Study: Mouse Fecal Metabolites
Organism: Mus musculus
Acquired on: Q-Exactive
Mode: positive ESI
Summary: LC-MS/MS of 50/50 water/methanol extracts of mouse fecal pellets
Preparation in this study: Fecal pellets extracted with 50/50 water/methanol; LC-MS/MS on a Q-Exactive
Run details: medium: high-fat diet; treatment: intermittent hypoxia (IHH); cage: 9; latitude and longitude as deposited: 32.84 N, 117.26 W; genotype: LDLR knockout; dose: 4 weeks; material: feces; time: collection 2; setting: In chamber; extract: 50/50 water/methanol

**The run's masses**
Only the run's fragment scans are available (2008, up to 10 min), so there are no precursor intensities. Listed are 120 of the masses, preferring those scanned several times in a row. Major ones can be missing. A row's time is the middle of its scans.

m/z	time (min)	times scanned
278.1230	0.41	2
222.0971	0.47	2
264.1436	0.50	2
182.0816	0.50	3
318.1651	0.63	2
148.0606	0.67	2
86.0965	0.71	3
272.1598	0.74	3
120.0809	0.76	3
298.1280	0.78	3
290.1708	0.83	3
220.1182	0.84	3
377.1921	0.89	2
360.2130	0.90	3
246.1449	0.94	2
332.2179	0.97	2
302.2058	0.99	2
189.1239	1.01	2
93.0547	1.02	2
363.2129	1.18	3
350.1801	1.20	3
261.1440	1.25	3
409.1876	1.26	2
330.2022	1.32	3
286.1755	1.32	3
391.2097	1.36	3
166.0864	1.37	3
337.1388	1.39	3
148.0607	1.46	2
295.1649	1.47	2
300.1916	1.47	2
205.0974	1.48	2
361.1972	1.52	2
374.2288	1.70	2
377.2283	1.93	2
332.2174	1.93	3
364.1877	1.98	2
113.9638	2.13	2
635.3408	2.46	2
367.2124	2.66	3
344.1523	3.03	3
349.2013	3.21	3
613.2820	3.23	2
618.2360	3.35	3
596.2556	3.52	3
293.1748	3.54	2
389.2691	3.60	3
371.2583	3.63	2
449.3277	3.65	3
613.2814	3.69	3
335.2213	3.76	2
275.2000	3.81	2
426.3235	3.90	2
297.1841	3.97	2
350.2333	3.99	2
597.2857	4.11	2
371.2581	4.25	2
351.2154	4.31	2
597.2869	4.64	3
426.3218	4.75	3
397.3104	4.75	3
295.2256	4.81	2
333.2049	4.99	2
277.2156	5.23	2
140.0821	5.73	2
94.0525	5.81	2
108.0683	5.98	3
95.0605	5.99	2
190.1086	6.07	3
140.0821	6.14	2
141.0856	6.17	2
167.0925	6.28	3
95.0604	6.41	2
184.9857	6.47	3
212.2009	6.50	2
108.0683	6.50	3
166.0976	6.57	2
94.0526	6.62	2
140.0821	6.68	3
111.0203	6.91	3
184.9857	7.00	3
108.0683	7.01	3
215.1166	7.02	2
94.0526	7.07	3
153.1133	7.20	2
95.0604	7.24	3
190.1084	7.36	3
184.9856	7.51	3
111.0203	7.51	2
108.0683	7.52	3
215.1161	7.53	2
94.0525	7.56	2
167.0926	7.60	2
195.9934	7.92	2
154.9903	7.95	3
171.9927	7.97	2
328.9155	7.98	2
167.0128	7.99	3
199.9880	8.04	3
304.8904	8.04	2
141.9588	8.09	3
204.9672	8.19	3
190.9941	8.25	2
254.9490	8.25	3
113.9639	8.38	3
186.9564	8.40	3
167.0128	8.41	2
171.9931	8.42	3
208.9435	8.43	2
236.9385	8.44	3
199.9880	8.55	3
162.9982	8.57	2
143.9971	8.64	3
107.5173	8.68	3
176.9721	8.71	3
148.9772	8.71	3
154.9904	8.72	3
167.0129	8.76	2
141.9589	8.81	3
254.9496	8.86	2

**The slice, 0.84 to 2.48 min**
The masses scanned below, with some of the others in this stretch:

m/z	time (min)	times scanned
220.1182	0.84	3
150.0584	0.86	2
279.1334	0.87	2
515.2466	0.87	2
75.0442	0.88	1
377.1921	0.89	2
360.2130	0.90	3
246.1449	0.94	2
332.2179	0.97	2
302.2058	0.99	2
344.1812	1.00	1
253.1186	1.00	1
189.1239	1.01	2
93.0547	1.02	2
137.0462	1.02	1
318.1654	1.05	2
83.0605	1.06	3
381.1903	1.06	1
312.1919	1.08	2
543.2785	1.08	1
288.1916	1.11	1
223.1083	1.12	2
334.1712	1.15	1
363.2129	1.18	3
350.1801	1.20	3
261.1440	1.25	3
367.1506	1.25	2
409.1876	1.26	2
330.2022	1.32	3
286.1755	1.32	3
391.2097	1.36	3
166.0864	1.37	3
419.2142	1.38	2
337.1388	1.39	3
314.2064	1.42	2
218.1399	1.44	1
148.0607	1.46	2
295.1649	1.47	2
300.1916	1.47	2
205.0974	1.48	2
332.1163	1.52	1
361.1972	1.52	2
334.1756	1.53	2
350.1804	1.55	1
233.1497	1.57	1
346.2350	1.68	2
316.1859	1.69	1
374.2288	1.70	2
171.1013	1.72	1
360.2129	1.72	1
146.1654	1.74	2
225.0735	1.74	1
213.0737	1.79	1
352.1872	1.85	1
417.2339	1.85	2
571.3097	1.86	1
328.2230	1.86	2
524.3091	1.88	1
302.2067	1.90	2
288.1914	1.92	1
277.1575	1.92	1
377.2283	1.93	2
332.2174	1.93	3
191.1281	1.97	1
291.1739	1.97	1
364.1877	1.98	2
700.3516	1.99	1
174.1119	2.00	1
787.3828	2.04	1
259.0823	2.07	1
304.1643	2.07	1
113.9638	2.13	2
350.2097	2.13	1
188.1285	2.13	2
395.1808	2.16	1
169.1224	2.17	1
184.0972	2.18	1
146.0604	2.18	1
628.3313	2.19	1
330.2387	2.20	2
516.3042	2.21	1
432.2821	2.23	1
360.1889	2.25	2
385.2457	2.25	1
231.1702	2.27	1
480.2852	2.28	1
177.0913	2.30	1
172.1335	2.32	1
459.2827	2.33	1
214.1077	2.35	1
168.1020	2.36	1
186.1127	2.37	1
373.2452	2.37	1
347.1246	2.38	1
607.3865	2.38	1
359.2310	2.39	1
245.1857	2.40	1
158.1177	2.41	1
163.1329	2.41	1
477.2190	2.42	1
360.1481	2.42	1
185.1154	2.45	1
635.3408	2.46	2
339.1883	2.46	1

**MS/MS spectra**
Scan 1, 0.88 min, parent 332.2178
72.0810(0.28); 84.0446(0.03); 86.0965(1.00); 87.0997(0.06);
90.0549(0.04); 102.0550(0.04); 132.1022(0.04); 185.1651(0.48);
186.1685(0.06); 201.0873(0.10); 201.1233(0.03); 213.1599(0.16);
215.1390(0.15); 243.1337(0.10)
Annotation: Ion C15H30N3O5+, likely [M+H]+ of C15H29N3O5; structure open. (p = 0.96). Likely class: Polypeptides.
Possible structures for C15H29N3O5 [M+H]+ (probability):
Leu-Val-Thr, CC(C)CC(N)C(=O)NC(C(=O)NC(C(=O)O)C(C)O)C(C)C: 0.09
Val-Leu-Thr, CC(C)CC(NC(=O)C(N)C(C)C)C(=O)NC(C(=O)O)C(C)O: 0.05
Ile-Val-Thr, CCC(C)C(N)C(=O)NC(C(=O)NC(C(=O)O)C(C)O)C(C)C: 0.04
other: 0.82
Fragment ions:
72.0810 C4H10N+
86.0965 C5H12N+
90.0549 C3H8NO2+
185.1651 C10H21N2O+
201.0873 C8H13N2O4+
213.1599 C11H21N2O2+
215.1390 C10H19N2O3+
243.1337 C11H19N2O4+ loss of C4H11NO

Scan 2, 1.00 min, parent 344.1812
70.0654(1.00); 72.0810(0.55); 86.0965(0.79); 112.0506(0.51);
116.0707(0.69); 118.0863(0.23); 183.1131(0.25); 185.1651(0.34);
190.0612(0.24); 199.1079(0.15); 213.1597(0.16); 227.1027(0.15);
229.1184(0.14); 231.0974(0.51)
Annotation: Tentatively Leu-Asp-Pro, CC(C)CC(N)C(=O)NC(CC(=O)O)C(=O)N1CCCC1C(=O)O or a related isomer (C15H25N3O6, [M+H]+). (p = 0.52).
Possible structures for C15H25N3O6 [M+H]+ (probability):
Leu-Asp-Pro, CC(C)CC(N)C(=O)NC(CC(=O)O)C(=O)N1CCCC1C(=O)O: 0.18
Ile-Asp-Pro, CCC(C)C(N)C(=O)NC(CC(=O)O)C(=O)N1CCCC1C(=O)O: 0.08
other: 0.74
Fragment ions:
70.0654 C4H8N+
72.0810 C4H10N+
86.0965 C5H12N+
112.0506 C4H6N3O+
116.0707 C5H10NO2+
118.0863 C5H12NO2+
183.1131 C9H15N2O2+
185.1651 C10H21N2O+
199.1079 C9H15N2O3+
213.1597 C11H21N2O2+
227.1027 C10H15N2O4+
229.1184 C10H17N2O4+
231.0974 C9H15N2O5+

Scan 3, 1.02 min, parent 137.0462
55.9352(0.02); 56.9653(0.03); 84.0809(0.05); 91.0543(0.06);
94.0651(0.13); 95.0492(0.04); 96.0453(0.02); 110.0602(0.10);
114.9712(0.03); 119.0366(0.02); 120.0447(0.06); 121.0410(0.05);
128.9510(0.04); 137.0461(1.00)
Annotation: Best ion formula, uncertain: C5H5N4O+. A better scan would help confirm this.

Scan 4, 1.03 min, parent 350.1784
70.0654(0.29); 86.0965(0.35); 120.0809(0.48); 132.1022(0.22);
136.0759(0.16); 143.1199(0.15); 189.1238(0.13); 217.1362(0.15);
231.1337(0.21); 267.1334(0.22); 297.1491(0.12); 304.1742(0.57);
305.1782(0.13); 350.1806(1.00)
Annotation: Best ion formula, uncertain: C15H28NO8+. A better scan would help confirm this. (p = 0.54).
Fragment ions:
70.0654 C4H8N+
86.0965 C5H12N+
120.0809 C8H10N+
132.1022 C6H14NO2+
136.0759 C8H10NO+
304.1742 C14H26NO6+ loss of CH2O2
350.1806 C15H28NO8+ precursor

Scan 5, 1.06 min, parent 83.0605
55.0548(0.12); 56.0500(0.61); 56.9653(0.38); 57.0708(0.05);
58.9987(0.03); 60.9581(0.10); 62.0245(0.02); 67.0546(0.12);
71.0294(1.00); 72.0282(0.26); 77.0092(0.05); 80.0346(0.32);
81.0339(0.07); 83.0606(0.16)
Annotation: Best ion formula, uncertain: C4H7N2+. The call may need more than this one scan. Much of the strong signal is not assigned to this ion.

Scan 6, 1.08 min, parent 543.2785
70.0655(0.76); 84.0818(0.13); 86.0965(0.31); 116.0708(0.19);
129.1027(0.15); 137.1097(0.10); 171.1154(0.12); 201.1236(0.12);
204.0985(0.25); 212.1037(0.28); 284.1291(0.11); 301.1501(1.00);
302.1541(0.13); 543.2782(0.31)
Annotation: Ion C23H39N6O9+, likely [M+H]+ of C23H38N6O9; structure open. (p = 0.88).
Fragment ions:
70.0655 C4H8N+
84.0818 C5H10N+
86.0965 C5H12N+
116.0708 C5H10NO2+
129.1027 C6H13N2O+
201.1236 C9H17N2O3+
204.0985 C7H14N3O4+
212.1037 C9H14N3O3+
284.1291 C17H18NO3+
543.2782 C23H39N6O9+ precursor

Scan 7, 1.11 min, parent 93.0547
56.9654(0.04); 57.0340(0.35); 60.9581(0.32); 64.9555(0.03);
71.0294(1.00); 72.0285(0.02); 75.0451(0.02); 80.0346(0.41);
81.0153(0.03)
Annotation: Ion formula C3H9O3+; adduct and structure open. Much of the strong signal is not assigned to this ion.

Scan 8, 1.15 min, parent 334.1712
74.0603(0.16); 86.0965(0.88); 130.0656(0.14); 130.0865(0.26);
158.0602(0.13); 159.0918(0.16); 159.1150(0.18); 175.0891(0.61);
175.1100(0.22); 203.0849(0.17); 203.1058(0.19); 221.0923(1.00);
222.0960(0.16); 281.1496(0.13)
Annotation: Low-mass fragments fit 159.0918 C10H11N2+, 130.0656 C9H8N+, 86.0965 C5H12N+, 74.0603 C3H8NO+. Possible markers: 159.0918 (tryptophan immonium), 86.0965 (leucine or isoleucine immonium).

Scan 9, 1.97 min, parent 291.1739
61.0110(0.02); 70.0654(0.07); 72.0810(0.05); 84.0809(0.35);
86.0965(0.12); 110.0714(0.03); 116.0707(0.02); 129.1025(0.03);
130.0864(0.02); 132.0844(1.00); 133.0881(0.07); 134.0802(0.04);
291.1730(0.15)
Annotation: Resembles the [M+H]+ spectrum of Met-Leu (CSCCC(N)C(=O)NC(CC(C)C)C(=O)O, m/z 263.1424); the precursor differs by +C2H4. That gives C13H26N2O3S ([M+H]+). The formula is firmer than the structure.
Fragment ions:
61.0110 C2H5S+
70.0654 C4H8N+
84.0809 C5H10N+
86.0965 C5H12N+
116.0707 C5H10NO2+
132.0844 C6H14NS+
291.1730 C13H27N2O3S+ precursor

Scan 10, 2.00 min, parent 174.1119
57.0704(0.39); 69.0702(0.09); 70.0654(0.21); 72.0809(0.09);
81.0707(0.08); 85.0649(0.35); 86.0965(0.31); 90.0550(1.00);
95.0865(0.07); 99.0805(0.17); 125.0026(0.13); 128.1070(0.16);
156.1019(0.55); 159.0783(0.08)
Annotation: Ion C8H16NO3+, likely [M+H]+ of C8H15NO3; structure open. (p = 0.90). Likely class: Carboxylic acids and derivatives.
Fragment ions:
57.0704 C4H9+
69.0702 C5H9+
70.0654 C4H8N+
72.0809 C4H10N+
81.0707 C6H9+ loss of C2H7NO3
85.0649 C5H9O+ loss of C3H7NO2
86.0965 C5H12N+ loss of C3H4O3
90.0550 C3H8NO2+ loss of C5H8O
95.0865 C7H11+ loss of CH5NO3
99.0805 C6H11O+ loss of C2H5NO2
128.1070 C7H14NO+ loss of CH2O2
156.1019 C8H14NO2+ loss of H2O

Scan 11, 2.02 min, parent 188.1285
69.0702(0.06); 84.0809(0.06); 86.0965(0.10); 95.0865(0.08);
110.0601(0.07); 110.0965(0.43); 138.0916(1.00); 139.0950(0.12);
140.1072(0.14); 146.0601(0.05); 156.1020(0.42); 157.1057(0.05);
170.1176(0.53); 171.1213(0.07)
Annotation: Ion C9H18NO3+, likely [M+H]+ of C9H17NO3; structure open. (p = 0.99).
Fragment ions:
69.0702 C5H9+
84.0809 C5H10N+
86.0965 C5H12N+
95.0865 C7H11+ loss of C2H7NO3
110.0601 C6H8NO+
110.0965 C7H12N+ loss of C2H6O3
138.0916 C8H12NO+
140.1072 C8H14NO+ loss of CH4O2
156.1020 C8H14NO2+ loss of CH4O
170.1176 C9H16NO2+ loss of H2O

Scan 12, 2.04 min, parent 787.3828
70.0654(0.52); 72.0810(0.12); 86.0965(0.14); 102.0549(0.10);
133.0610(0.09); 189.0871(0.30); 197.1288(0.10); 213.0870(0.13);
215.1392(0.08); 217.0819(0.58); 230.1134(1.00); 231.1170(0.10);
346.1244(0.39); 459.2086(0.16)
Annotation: Ion C33H55N8O14+, likely [M+H]+ of C33H54N8O14; structure open. (p = 0.93). Likely class: Carboxylic acids and derivatives.
Possible structures for C33H54N8O14 [M+H]+ (probability):
CCC(C)C(NC(=O)C(CCC(=O)O)NC(=O)C(CCC(=O)O)NC(=O)C(N)CO)C(=O)NC(C(=O)N1CCCC1C(=O)NC(CC(N)=O)C(=O)O)C(C)C (in silico): 0.11
other: 0.89
Fragment ions:
70.0654 C4H8N+
72.0810 C4H10N+
86.0965 C5H12N+
102.0549 C4H8NO2+
133.0610 C4H9N2O3+
197.1288 C10H17N2O2+
215.1392 C10H19N2O3+

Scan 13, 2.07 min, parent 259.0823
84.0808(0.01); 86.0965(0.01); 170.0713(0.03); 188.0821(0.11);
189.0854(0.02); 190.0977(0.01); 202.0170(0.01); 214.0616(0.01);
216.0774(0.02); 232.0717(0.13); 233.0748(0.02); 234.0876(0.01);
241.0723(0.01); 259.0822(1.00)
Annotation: Ion C12H11N4O3+, likely [M+H]+ of C12H10N4O3; structure open. (p = 0.95). Likely class: Pteridines and derivatives.
Possible structures for C12H10N4O3 [M+H]+ (probability):
8-methoxy-7-methyl-1H-benzo[g]pteridine-2,4-dione, COc1cc2nc3[nH]c(=O)[nH]c(=O)c3nc2cc1C: 0.09
11-hydroxylumichrome, Cc1cc2nc3[nH]c(=O)[nH]c(=O)c3nc2cc1CO: 0.07
other: 0.84
Fragment ions:
170.0713 C10H8N3+ loss of C2H3NO3
188.0821 C10H10N3O+ loss of C2HNO2
214.0616 C11H8N3O2+ loss of CH3NO
216.0774 C11H10N3O2+ loss of HNCO
232.0717 C11H10N3O3+ loss of HCN
241.0723 C12H9N4O2+ loss of H2O
259.0822 C12H11N4O3+ precursor

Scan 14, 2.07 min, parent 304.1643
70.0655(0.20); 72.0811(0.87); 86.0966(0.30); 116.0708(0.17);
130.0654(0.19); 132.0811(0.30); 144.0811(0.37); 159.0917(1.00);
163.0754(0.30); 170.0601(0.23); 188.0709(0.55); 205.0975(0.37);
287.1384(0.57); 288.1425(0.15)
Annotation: Formula C16H21N3O3, ion [M+H]+. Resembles Val-trp (CC(C)C(N)C(=O)NC(Cc1c[nH]c2ccccc12)C(=O)O) but not peak for peak; possibly an isomer. Compound class: Organic acids and derivatives > Carboxylic acids and derivatives.
Fragment ions:
70.0655 C4H8N+
72.0811 C4H10N+
86.0966 C5H12N+
116.0708 C5H10NO2+
130.0654 C9H8N+
132.0811 C9H10N+
144.0811 C10H10N+
159.0917 C10H11N2+
163.0754 C10H11O2+
170.0601 C11H8NO+
188.0709 C11H10NO2+
205.0975 C11H13N2O2+ loss of C5H9NO
287.1384 C16H19N2O3+ loss of NH3

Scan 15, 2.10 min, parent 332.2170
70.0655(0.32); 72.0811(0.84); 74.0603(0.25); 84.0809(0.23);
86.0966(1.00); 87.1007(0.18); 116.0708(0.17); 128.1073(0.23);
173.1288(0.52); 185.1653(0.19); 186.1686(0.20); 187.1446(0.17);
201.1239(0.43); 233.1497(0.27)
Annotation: Ion C15H30N3O5+, likely [M+H]+ of C15H29N3O5; structure open. (p = 0.96). Likely class: Polypeptides.
Possible structures for C15H29N3O5 [M+H]+ (probability):
Val-Thr-Leu, CC(C)CC(NC(=O)C(NC(=O)C(N)C(C)C)C(C)O)C(=O)O: 0.12
Val-Thr-Ile, CCC(C)C(NC(=O)C(NC(=O)C(N)C(C)C)C(C)O)C(=O)O: 0.05
other: 0.83
Fragment ions:
70.0655 C4H8N+
72.0811 C4H10N+
74.0603 C3H8NO+
84.0809 C5H10N+
86.0966 C5H12N+
116.0708 C5H10NO2+
128.1073 C7H14NO+
173.1288 C8H17N2O2+
185.1653 C10H21N2O+
187.1446 C9H19N2O2+
201.1239 C9H17N2O3+
233.1497 C10H21N2O4+ loss of C5H9NO

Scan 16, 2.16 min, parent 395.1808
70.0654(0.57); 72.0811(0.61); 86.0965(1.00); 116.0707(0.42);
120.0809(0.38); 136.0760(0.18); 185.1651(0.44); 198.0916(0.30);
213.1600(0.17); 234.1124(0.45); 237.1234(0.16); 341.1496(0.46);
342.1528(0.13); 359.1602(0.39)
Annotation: Ion C19H27N2O7+, likely [M+H]+ of C19H26N2O7; structure open. (p = 0.91). Likely class: Carboxylic acids and derivatives.
Fragment ions:
70.0654 C4H8N+
72.0811 C4H10N+
86.0965 C5H12N+
116.0707 C5H10NO2+
120.0809 C8H10N+
136.0760 C8H10NO+
185.1651 C10H21N2O+
198.0916 C13H12NO+
213.1600 C11H21N2O2+
234.1124 C13H16NO3+
237.1234 C12H17N2O3+
341.1496 C19H21N2O4+ loss of 3 H2O
359.1602 C19H23N2O5+ loss of 2 H2O

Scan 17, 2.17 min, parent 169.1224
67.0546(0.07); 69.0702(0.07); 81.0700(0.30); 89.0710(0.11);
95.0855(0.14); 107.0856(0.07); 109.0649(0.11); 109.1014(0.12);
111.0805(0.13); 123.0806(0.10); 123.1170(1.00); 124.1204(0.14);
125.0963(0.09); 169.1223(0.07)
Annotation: Ion C10H17O2+, likely [M+H]+ of C10H16O2; structure open. (p = 0.98).
Possible structures for C10H16O2 [M+H]+ (probability):
Geranic acid, CC(C)=CCCC(C)=CC(=O)O: 0.11
Chrysanthemic acid, CC(C)=CC1C(C(=O)O)C1(C)C: 0.07
CC1COC(=O)C2C(C)CCC12: 0.06
other: 0.76
Fragment ions:
67.0546 C5H7+
69.0702 C5H9+
81.0700 C6H9+ loss of C4H8O2
95.0855 C7H11+ loss of C3H6O2
107.0856 C8H11+ loss of C2H6O2
109.0649 C7H9O+ loss of C3H8O
109.1014 C8H13+ loss of C2H4O2
111.0805 C7H11O+ loss of C3H6O
123.0806 C8H11O+ loss of C2H6O
123.1170 C9H15+ loss of CH2O2
125.0963 C8H13O+ loss of C2H4O
169.1223 C10H17O2+ precursor

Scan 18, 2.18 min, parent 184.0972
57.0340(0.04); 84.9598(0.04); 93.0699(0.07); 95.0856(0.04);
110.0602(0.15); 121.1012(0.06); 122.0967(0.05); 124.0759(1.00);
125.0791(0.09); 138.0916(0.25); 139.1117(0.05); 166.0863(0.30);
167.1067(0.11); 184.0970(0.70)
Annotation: Ion C9H14NO3+, likely [M+H]+ of C9H13NO3; structure open. (p = 0.89).
Possible structures for C9H13NO3 [M+H]+ (probability):
CC1(C)OC(=O)C2C(=O)NCCC21: 0.07
O=C(O)CC12CCCN1C(=O)CC2 (in silico): 0.04
other: 0.89
Fragment ions:
93.0699 C7H9+ loss of C2H5NO3
110.0602 C6H8NO+ loss of C3H6O2
122.0967 C8H12N+ loss of CH2O3
124.0759 C7H10NO+ loss of C2H4O2
138.0916 C8H12NO+ loss of CH2O2
166.0863 C9H12NO2+ loss of H2O
184.0970 C9H14NO3+ precursor

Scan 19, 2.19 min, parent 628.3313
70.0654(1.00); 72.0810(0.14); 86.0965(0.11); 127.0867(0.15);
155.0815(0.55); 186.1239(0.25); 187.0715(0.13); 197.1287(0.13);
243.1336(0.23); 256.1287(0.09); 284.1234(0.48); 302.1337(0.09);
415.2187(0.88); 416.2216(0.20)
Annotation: Ion C27H46N7O10+, likely [M+H]+ of C27H45N7O10; structure open. (p = 0.93). Likely class: Carboxylic acids and derivatives.
Fragment ions:
70.0654 C4H8N+
72.0810 C4H10N+
86.0965 C5H12N+
127.0867 C6H11N2O+
155.0815 C7H11N2O2+
186.1239 C8H16N3O2+
197.1287 C10H17N2O2+
243.1336 C11H19N2O4+
256.1287 C11H18N3O4+
284.1234 C12H18N3O5+
415.2187 C18H31N4O7+

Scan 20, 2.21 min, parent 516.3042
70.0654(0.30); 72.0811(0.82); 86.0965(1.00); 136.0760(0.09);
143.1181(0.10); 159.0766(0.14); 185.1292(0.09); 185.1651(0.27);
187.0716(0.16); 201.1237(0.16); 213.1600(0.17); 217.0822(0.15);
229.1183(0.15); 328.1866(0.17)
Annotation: Ion C23H42N5O8+, likely [M+H]+ of C23H41N5O8; structure open. (p = 0.97).
Fragment ions:
70.0654 C4H8N+
72.0811 C4H10N+
86.0965 C5H12N+
136.0760 C8H10NO+
143.1181 C7H15N2O+
159.0766 C6H11N2O3+
185.1292 C9H17N2O2+
185.1651 C10H21N2O+
187.0716 C7H11N2O4+
201.1237 C9H17N2O3+
213.1600 C11H21N2O2+
217.0822 C8H13N2O5+
229.1183 C10H17N2O4+
328.1866 C15H26N3O5+

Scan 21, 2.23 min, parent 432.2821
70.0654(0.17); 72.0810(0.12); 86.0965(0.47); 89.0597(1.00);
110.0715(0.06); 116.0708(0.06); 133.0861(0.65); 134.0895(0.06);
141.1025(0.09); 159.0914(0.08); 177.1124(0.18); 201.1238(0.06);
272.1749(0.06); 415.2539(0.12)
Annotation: Ion formula C18H42NO10+; adduct and structure open. (p = 1.00). Likely class: Organooxygen compounds.
Fragment ions:
89.0597 C4H9O2+
133.0861 C6H13O3+
177.1124 C8H17O4+
415.2539 C18H39O10+ loss of NH3

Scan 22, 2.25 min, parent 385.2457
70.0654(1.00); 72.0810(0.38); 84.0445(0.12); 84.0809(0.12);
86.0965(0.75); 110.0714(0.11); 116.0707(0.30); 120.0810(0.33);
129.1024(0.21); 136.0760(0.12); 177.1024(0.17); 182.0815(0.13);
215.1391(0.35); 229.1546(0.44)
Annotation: Ion C18H33N4O5+, likely [M+H]+ of C18H32N4O5; structure open. (p = 0.98). Likely class: Polypeptides.
Fragment ions:
70.0654 C4H8N+
72.0810 C4H10N+
84.0445 C4H6NO+
84.0809 C5H10N+
86.0965 C5H12N+
110.0714 C5H8N3+
116.0707 C5H10NO2+
120.0810 C8H10N+
129.1024 C6H13N2O+
136.0760 C8H10NO+
177.1024 C10H13N2O+
182.0815 C9H12NO3+
215.1391 C10H19N2O3+
229.1546 C11H21N2O3+

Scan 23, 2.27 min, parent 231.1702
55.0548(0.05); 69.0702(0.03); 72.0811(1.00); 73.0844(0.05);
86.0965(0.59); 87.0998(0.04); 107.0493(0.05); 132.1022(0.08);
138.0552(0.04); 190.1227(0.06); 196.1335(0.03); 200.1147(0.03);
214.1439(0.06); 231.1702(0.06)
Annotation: Ion formula C11H23N2O3+; adduct and structure open. (p = 1.00). Likely class: Carboxylic acids and derivatives.
Fragment ions:
55.0548 C4H7+
72.0811 C4H10N+
86.0965 C5H12N+
107.0493 C7H7O+
132.1022 C6H14NO2+ loss of C5H9NO
214.1439 C11H20NO3+ loss of NH3
231.1702 C11H23N2O3+ precursor

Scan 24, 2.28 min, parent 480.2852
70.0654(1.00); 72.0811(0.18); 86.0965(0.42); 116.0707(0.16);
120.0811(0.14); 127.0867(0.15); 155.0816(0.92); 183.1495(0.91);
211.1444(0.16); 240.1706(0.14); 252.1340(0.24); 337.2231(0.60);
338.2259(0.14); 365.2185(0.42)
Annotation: Ion C23H38N5O6+, likely [M+H]+ of C23H37N5O6; structure open. (p = 0.99). Likely class: Polypeptides.
Possible structures for C23H37N5O6 [M+H]+ (probability):
CCC(C)C(NC(=O)C1CCCN1C(=O)CNC(=O)C1CCCN1)C(=O)N1CCCC1C(=O)O: 0.45
CC(C)CC(NC(=O)C1CCCN1C(=O)CNC(=O)C1CCCN1)C(=O)N1CCCC1C(=O)O (in silico): 0.05
other: 0.50
Fragment ions:
70.0654 C4H8N+
72.0811 C4H10N+
86.0965 C5H12N+
116.0707 C5H10NO2+
120.0811 C8H10N+
127.0867 C6H11N2O+
155.0816 C7H11N2O2+
183.1495 C10H19N2O+
211.1444 C11H19N2O2+
240.1706 C12H22N3O2+
252.1340 C12H18N3O3+
337.2231 C17H29N4O3+
365.2185 C18H29N4O4+

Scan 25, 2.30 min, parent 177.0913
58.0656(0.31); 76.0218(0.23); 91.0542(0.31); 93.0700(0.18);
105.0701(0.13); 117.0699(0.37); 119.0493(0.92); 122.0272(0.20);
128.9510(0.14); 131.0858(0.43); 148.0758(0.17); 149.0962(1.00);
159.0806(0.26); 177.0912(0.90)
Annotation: Ion formula C11H13O2+; adduct and structure open. (p = 1.00).
Fragment ions:
91.0542 C7H7+ loss of C4H6O2
93.0700 C7H9+ loss of C4H4O2
105.0701 C8H9+ loss of C3H4O2
117.0699 C9H9+ loss of C2H4O2
119.0493 C8H7O+ loss of C3H6O
131.0858 C10H11+ loss of CH2O2
149.0962 C10H13O+ loss of CO
159.0806 C11H11O+ loss of H2O
177.0912 C11H13O2+ precursor

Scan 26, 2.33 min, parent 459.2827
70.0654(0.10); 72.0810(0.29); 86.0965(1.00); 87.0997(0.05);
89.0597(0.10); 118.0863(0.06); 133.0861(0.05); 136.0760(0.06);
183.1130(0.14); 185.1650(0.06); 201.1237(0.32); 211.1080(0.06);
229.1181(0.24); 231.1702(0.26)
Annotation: Ion C21H39N4O7+, likely [M+H]+ of C21H38N4O7; structure open. (p = 1.00). Likely class: Polypeptides.
Possible structures for C21H38N4O7 [M+H]+ (probability):
CC(C)CC(NC(=O)C(NC(=O)C(N)CCC(=O)O)C(C)C)C(=O)NC(C(=O)O)C(C)C (in silico): 0.16
other: 0.84
Fragment ions:
70.0654 C4H8N+
72.0810 C4H10N+
86.0965 C5H12N+
89.0597 C4H9O2+
118.0863 C5H12NO2+
133.0861 C6H13O3+
136.0760 C8H10NO+
183.1130 C9H15N2O2+
185.1650 C10H21N2O+
201.1237 C9H17N2O3+
211.1080 C10H15N2O3+
229.1181 C10H17N2O4+
231.1702 C11H23N2O3+

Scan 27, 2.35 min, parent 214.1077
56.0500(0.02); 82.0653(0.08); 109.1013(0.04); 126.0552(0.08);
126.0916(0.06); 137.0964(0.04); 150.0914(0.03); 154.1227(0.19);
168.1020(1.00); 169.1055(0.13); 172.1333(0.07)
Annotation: Ion C10H16NO4+, likely [M+H]+ of C10H15NO4; structure open. (p = 0.98). Likely class: Carboxylic acids and derivatives.
Possible structures for C10H15NO4 [M+H]+ (probability):
kainic acid, C=C(C)C1CNC(C(=O)O)C1CC(=O)O: 0.07
2-(2,5-dihydroxypyrrol-1-yl)-4-methylpentanoic acid, CC(C)CC(C(=O)O)n1c(O)ccc1O: 0.07
CC1(C)OC(=O)CC2C(C(=O)O)NCC21: 0.05
4-methyl-2-(prop-2-ynoxycarbonylamino)pentanoic acid, C#CCOC(=O)NC(CC(C)C)C(=O)O: 0.03
other: 0.78
Fragment ions:
82.0653 C5H8N+
126.0552 C6H8NO2+ loss of C4H8O2
126.0916 C7H12NO+ loss of C3H4O3
168.1020 C9H14NO2+ loss of CH2O2

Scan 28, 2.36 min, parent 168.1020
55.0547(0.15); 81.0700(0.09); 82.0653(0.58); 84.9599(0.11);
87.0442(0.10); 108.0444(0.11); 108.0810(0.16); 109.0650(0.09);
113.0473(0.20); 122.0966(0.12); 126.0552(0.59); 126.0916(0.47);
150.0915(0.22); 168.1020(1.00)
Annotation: Ion formula C9H14NO2+; adduct and structure open. (p = 0.92).
Fragment ions:
55.0547 C4H7+
81.0700 C6H9+ loss of C3H5NO2
82.0653 C5H8N+ loss of C4H6O2
87.0442 C4H7O2+ loss of C5H7N
108.0444 C6H6NO+ loss of C3H8O
108.0810 C7H10N+ loss of C2H4O2
109.0650 C7H9O+ loss of C2H5NO
122.0966 C8H12N+ loss of CH2O2
126.0552 C6H8NO2+ loss of C3H6
126.0916 C7H12NO+ loss of C2H2O
150.0915 C9H12NO+ loss of H2O
168.1020 C9H14NO2+ precursor

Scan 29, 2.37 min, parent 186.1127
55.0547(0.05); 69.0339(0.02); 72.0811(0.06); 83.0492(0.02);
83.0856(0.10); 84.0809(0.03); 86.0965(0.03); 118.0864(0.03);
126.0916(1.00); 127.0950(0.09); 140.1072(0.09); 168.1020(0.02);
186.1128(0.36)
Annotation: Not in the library, but it fragments like Levetiracetam acid (CCC(C(=O)O)N1CCCC1=O) offset by +14.0157 = +CH2. Formula C9H15NO3, [M+H]+. The scaffold is a hypothesis.
Fragment ions:
55.0547 C4H7+
69.0339 C4H5O+
72.0811 C4H10N+
83.0492 C5H7O+
84.0809 C5H10N+
126.0916 C7H12NO+ loss of C2H4O2
140.1072 C8H14NO+ loss of CH2O2
168.1020 C9H14NO2+ loss of H2O
186.1128 C9H16NO3+ precursor

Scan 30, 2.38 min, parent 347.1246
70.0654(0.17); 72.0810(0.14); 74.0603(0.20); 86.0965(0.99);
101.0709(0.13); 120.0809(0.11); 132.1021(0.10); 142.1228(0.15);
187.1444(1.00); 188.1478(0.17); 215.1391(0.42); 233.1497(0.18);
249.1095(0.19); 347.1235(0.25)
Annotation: Best ion formula, uncertain: C17H19N2O6+. A better scan would help confirm this.

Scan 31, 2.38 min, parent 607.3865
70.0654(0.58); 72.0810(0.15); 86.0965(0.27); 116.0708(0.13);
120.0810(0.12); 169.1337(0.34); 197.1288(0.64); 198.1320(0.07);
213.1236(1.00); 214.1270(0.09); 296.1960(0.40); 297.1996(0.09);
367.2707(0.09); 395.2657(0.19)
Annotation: Low-mass fragments fit 120.0810 C8H10N+, 116.0708 C5H10NO2+, 86.0965 C5H12N+, 72.0810 C4H10N+, 70.0654 C4H8N+. Possible markers: 86.0965 (leucine or isoleucine immonium), 70.0654 (proline immonium).

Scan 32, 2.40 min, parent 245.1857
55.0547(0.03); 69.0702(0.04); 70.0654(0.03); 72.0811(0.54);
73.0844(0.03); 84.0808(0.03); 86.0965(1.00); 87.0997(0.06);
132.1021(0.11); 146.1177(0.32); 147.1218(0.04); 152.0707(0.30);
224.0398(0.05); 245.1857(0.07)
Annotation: Ion C12H25N2O3+, likely [M+H]+ of C12H24N2O3; structure open. (p = 0.96). Likely class: Carboxylic acids and derivatives.
Fragment ions:
72.0811 C4H10N+
86.0965 C5H12N+
132.1021 C6H14NO2+
146.1177 C7H16NO2+ loss of C5H9NO
245.1857 C12H25N2O3+ precursor

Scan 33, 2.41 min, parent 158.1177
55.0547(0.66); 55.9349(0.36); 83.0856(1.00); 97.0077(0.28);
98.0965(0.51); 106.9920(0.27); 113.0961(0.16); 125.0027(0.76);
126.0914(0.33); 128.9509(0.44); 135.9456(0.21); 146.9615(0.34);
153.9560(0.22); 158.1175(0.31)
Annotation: Ion C8H16NO2+, likely [M+H]+ of C8H15NO2; structure open. Much of the strong signal is not assigned to this ion.

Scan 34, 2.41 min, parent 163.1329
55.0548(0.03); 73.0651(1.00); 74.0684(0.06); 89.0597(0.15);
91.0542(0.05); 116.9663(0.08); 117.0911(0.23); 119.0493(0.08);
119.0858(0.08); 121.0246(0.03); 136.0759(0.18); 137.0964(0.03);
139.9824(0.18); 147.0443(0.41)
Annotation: [M+H]+ of C8H18O3, probably Diethylene glycol diethyl ether, CCOCCOCCOCC. (p = 0.71). Likely class: Organooxygen compounds.
Possible structures for C8H18O3 [M+H]+ (probability):
Diethylene glycol diethyl ether, CCOCCOCCOCC: 0.71
other: 0.29
Fragment ions:
73.0651 C4H9O+ (piece *CCOCC)
89.0597 C4H9O2+ (piece *OCCOCC)
117.0911 C6H13O2+ loss of C2H6O

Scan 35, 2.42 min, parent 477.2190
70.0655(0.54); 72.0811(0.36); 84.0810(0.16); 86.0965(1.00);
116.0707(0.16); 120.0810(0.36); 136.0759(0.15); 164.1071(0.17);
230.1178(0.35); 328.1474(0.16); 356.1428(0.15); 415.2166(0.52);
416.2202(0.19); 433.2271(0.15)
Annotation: Low-mass fragments fit 120.0810 C8H10N+, 116.0707 C5H10NO2+, 86.0965 C5H12N+, 84.0810 C5H10N+, 72.0811 C4H10N+, 70.0655 C4H8N+. Possible markers: 120.0810 (phenylalanine immonium), 86.0965 (leucine or isoleucine immonium), 84.0810 (lysine or pipecolate immonium). Candidate ion formulas, none certain: C31H29N2O3+ 0.36; C19H33N4O10+ 0.19.

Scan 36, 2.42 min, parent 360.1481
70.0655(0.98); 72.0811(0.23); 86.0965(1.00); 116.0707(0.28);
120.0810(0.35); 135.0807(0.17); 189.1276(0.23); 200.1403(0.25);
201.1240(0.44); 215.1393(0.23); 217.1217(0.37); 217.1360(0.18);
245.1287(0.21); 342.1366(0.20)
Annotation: Ion C16H26NO6S+, likely [M+H]+ of C16H25NO6S; structure open. (p = 0.80).
Fragment ions:
70.0655 C4H8N+
72.0811 C4H10N+
86.0965 C5H12N+
116.0707 C5H10NO2+
120.0810 C8H10N+
135.0807 C9H11O+
189.1276 C13H17O+
217.1217 C14H17O2+
342.1366 C16H24NO5S+ loss of H2O

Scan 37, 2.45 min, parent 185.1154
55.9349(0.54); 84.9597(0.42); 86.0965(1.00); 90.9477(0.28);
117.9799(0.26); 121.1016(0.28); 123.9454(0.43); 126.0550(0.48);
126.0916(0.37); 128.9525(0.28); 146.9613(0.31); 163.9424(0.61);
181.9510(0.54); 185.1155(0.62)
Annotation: Elutes with scan 34, and the two masses fit one molecule, C8H18O3, as [M+H]+ there and [M+Na]+ here. Without that clue: Unassigned.

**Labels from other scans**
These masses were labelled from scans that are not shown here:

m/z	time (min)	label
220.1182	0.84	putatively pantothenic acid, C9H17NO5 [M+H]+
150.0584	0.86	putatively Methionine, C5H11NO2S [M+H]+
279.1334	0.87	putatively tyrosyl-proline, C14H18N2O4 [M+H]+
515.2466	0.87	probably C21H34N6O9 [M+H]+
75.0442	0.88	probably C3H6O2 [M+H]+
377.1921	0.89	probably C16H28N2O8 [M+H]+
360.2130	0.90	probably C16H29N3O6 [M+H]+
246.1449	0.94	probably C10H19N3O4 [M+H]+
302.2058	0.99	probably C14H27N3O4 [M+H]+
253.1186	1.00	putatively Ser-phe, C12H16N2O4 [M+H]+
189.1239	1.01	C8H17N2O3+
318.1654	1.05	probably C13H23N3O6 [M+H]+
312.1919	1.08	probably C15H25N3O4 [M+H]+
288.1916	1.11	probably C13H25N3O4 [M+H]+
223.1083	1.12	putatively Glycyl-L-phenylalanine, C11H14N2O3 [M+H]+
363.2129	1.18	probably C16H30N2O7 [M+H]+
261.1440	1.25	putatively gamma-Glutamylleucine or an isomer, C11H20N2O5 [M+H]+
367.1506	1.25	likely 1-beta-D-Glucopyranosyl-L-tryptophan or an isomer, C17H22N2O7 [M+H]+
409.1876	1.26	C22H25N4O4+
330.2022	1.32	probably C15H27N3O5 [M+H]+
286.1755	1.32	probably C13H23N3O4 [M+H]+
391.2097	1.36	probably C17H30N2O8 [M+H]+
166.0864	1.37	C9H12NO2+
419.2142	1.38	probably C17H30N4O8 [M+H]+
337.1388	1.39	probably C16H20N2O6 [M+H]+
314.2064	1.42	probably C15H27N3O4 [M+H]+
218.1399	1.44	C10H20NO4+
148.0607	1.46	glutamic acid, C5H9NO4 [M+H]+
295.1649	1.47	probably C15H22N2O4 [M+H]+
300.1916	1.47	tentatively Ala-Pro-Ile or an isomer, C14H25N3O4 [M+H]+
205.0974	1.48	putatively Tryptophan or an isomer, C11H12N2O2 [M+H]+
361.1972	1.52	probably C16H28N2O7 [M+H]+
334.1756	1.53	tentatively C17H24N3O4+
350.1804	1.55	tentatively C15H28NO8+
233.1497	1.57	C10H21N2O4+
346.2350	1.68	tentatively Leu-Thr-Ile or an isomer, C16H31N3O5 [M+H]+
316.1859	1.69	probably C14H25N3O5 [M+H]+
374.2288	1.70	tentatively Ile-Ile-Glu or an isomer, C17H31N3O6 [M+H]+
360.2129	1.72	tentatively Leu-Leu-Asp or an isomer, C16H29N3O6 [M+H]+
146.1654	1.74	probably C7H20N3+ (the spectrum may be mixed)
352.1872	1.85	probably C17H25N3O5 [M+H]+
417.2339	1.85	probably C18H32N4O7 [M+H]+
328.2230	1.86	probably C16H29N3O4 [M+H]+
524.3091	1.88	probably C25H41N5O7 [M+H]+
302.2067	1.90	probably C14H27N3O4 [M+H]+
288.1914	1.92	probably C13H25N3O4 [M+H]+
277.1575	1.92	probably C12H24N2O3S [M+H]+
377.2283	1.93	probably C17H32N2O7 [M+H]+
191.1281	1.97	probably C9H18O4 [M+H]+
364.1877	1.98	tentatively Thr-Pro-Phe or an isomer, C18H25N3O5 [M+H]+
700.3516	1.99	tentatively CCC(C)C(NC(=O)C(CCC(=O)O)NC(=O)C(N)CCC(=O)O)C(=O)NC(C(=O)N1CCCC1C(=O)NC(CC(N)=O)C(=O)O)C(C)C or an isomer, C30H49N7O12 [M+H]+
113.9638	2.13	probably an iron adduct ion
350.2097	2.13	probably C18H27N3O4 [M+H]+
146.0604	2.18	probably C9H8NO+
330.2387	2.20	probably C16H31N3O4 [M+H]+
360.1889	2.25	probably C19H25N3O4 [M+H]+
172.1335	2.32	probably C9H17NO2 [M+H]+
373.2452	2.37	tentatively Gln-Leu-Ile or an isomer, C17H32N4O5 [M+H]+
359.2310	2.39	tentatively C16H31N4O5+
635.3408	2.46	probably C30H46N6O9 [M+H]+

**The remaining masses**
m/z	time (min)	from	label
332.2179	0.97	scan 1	probably C15H29N3O5 [M+H]+
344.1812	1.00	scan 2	tentatively Leu-Asp-Pro or an isomer, C15H25N3O6 [M+H]+
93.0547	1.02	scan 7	probably C3H9O3+ (the spectrum may be mixed)
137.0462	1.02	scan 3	tentatively C5H5N4O+
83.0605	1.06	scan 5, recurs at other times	tentatively C4H7N2+ (the spectrum may be mixed) (perhaps background, or a peak's tail)
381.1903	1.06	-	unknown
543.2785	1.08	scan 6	probably C23H38N6O9 [M+H]+
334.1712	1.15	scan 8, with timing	probably [M+Na]+ of the molecule that gives 312.1919 (C15H25N3O4)
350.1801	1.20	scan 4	tentatively C15H28NO8+
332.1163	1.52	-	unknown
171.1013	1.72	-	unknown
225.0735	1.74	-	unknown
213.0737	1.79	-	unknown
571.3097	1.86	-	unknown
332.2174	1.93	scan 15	probably C15H29N3O5 [M+H]+
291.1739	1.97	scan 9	probably C13H26N2O3S [M+H]+
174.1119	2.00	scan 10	probably C8H15NO3 [M+H]+
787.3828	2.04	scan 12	probably C33H54N8O14 [M+H]+
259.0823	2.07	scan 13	probably C12H10N4O3 [M+H]+
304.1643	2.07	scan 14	tentatively Val-trp or an isomer, C16H21N3O3 [M+H]+
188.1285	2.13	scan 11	probably C9H17NO3 [M+H]+
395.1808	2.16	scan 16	probably C19H26N2O7 [M+H]+
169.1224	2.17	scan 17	probably C10H16O2 [M+H]+
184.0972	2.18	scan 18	probably C9H13NO3 [M+H]+
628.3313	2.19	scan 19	probably C27H45N7O10 [M+H]+
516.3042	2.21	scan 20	probably C23H41N5O8 [M+H]+
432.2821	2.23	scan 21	C18H42NO10+
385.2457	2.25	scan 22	probably C18H32N4O5 [M+H]+
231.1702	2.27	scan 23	C11H23N2O3+
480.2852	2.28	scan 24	probably C23H37N5O6 [M+H]+
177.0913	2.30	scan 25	C11H13O2+
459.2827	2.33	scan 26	probably C21H38N4O7 [M+H]+
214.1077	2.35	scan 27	probably C10H15NO4 [M+H]+
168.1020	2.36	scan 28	C9H14NO2+
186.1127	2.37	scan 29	probably C9H15NO3 [M+H]+
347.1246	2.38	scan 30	tentatively C17H19N2O6+
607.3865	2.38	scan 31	unknown
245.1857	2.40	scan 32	probably C12H24N2O3 [M+H]+
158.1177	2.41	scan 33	probably C8H15NO2 [M+H]+ (the spectrum may be mixed)
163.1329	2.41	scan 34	likely Diethylene glycol diethyl ether, C8H18O3 [M+H]+, usually a lab contaminant
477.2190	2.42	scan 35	unknown
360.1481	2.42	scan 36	probably C16H25NO6S [M+H]+
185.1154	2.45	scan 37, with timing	probably [M+Na]+ of the molecule that gives 163.1329 (likely Diethylene glycol diethyl ether), usually a lab contaminant
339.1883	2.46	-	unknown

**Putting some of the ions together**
- At 1.08 min, 2 masses probably come from one molecule, C15H25N3O4: 312.1919 [M+H]+ and 334.1712 [M+Na]+.
- At 2.41 min, 2 masses probably come from one molecule, likely Diethylene glycol diethyl ether (C8H18O3), usually a lab contaminant: 163.1329 [M+H]+ and 185.1154 [M+Na]+.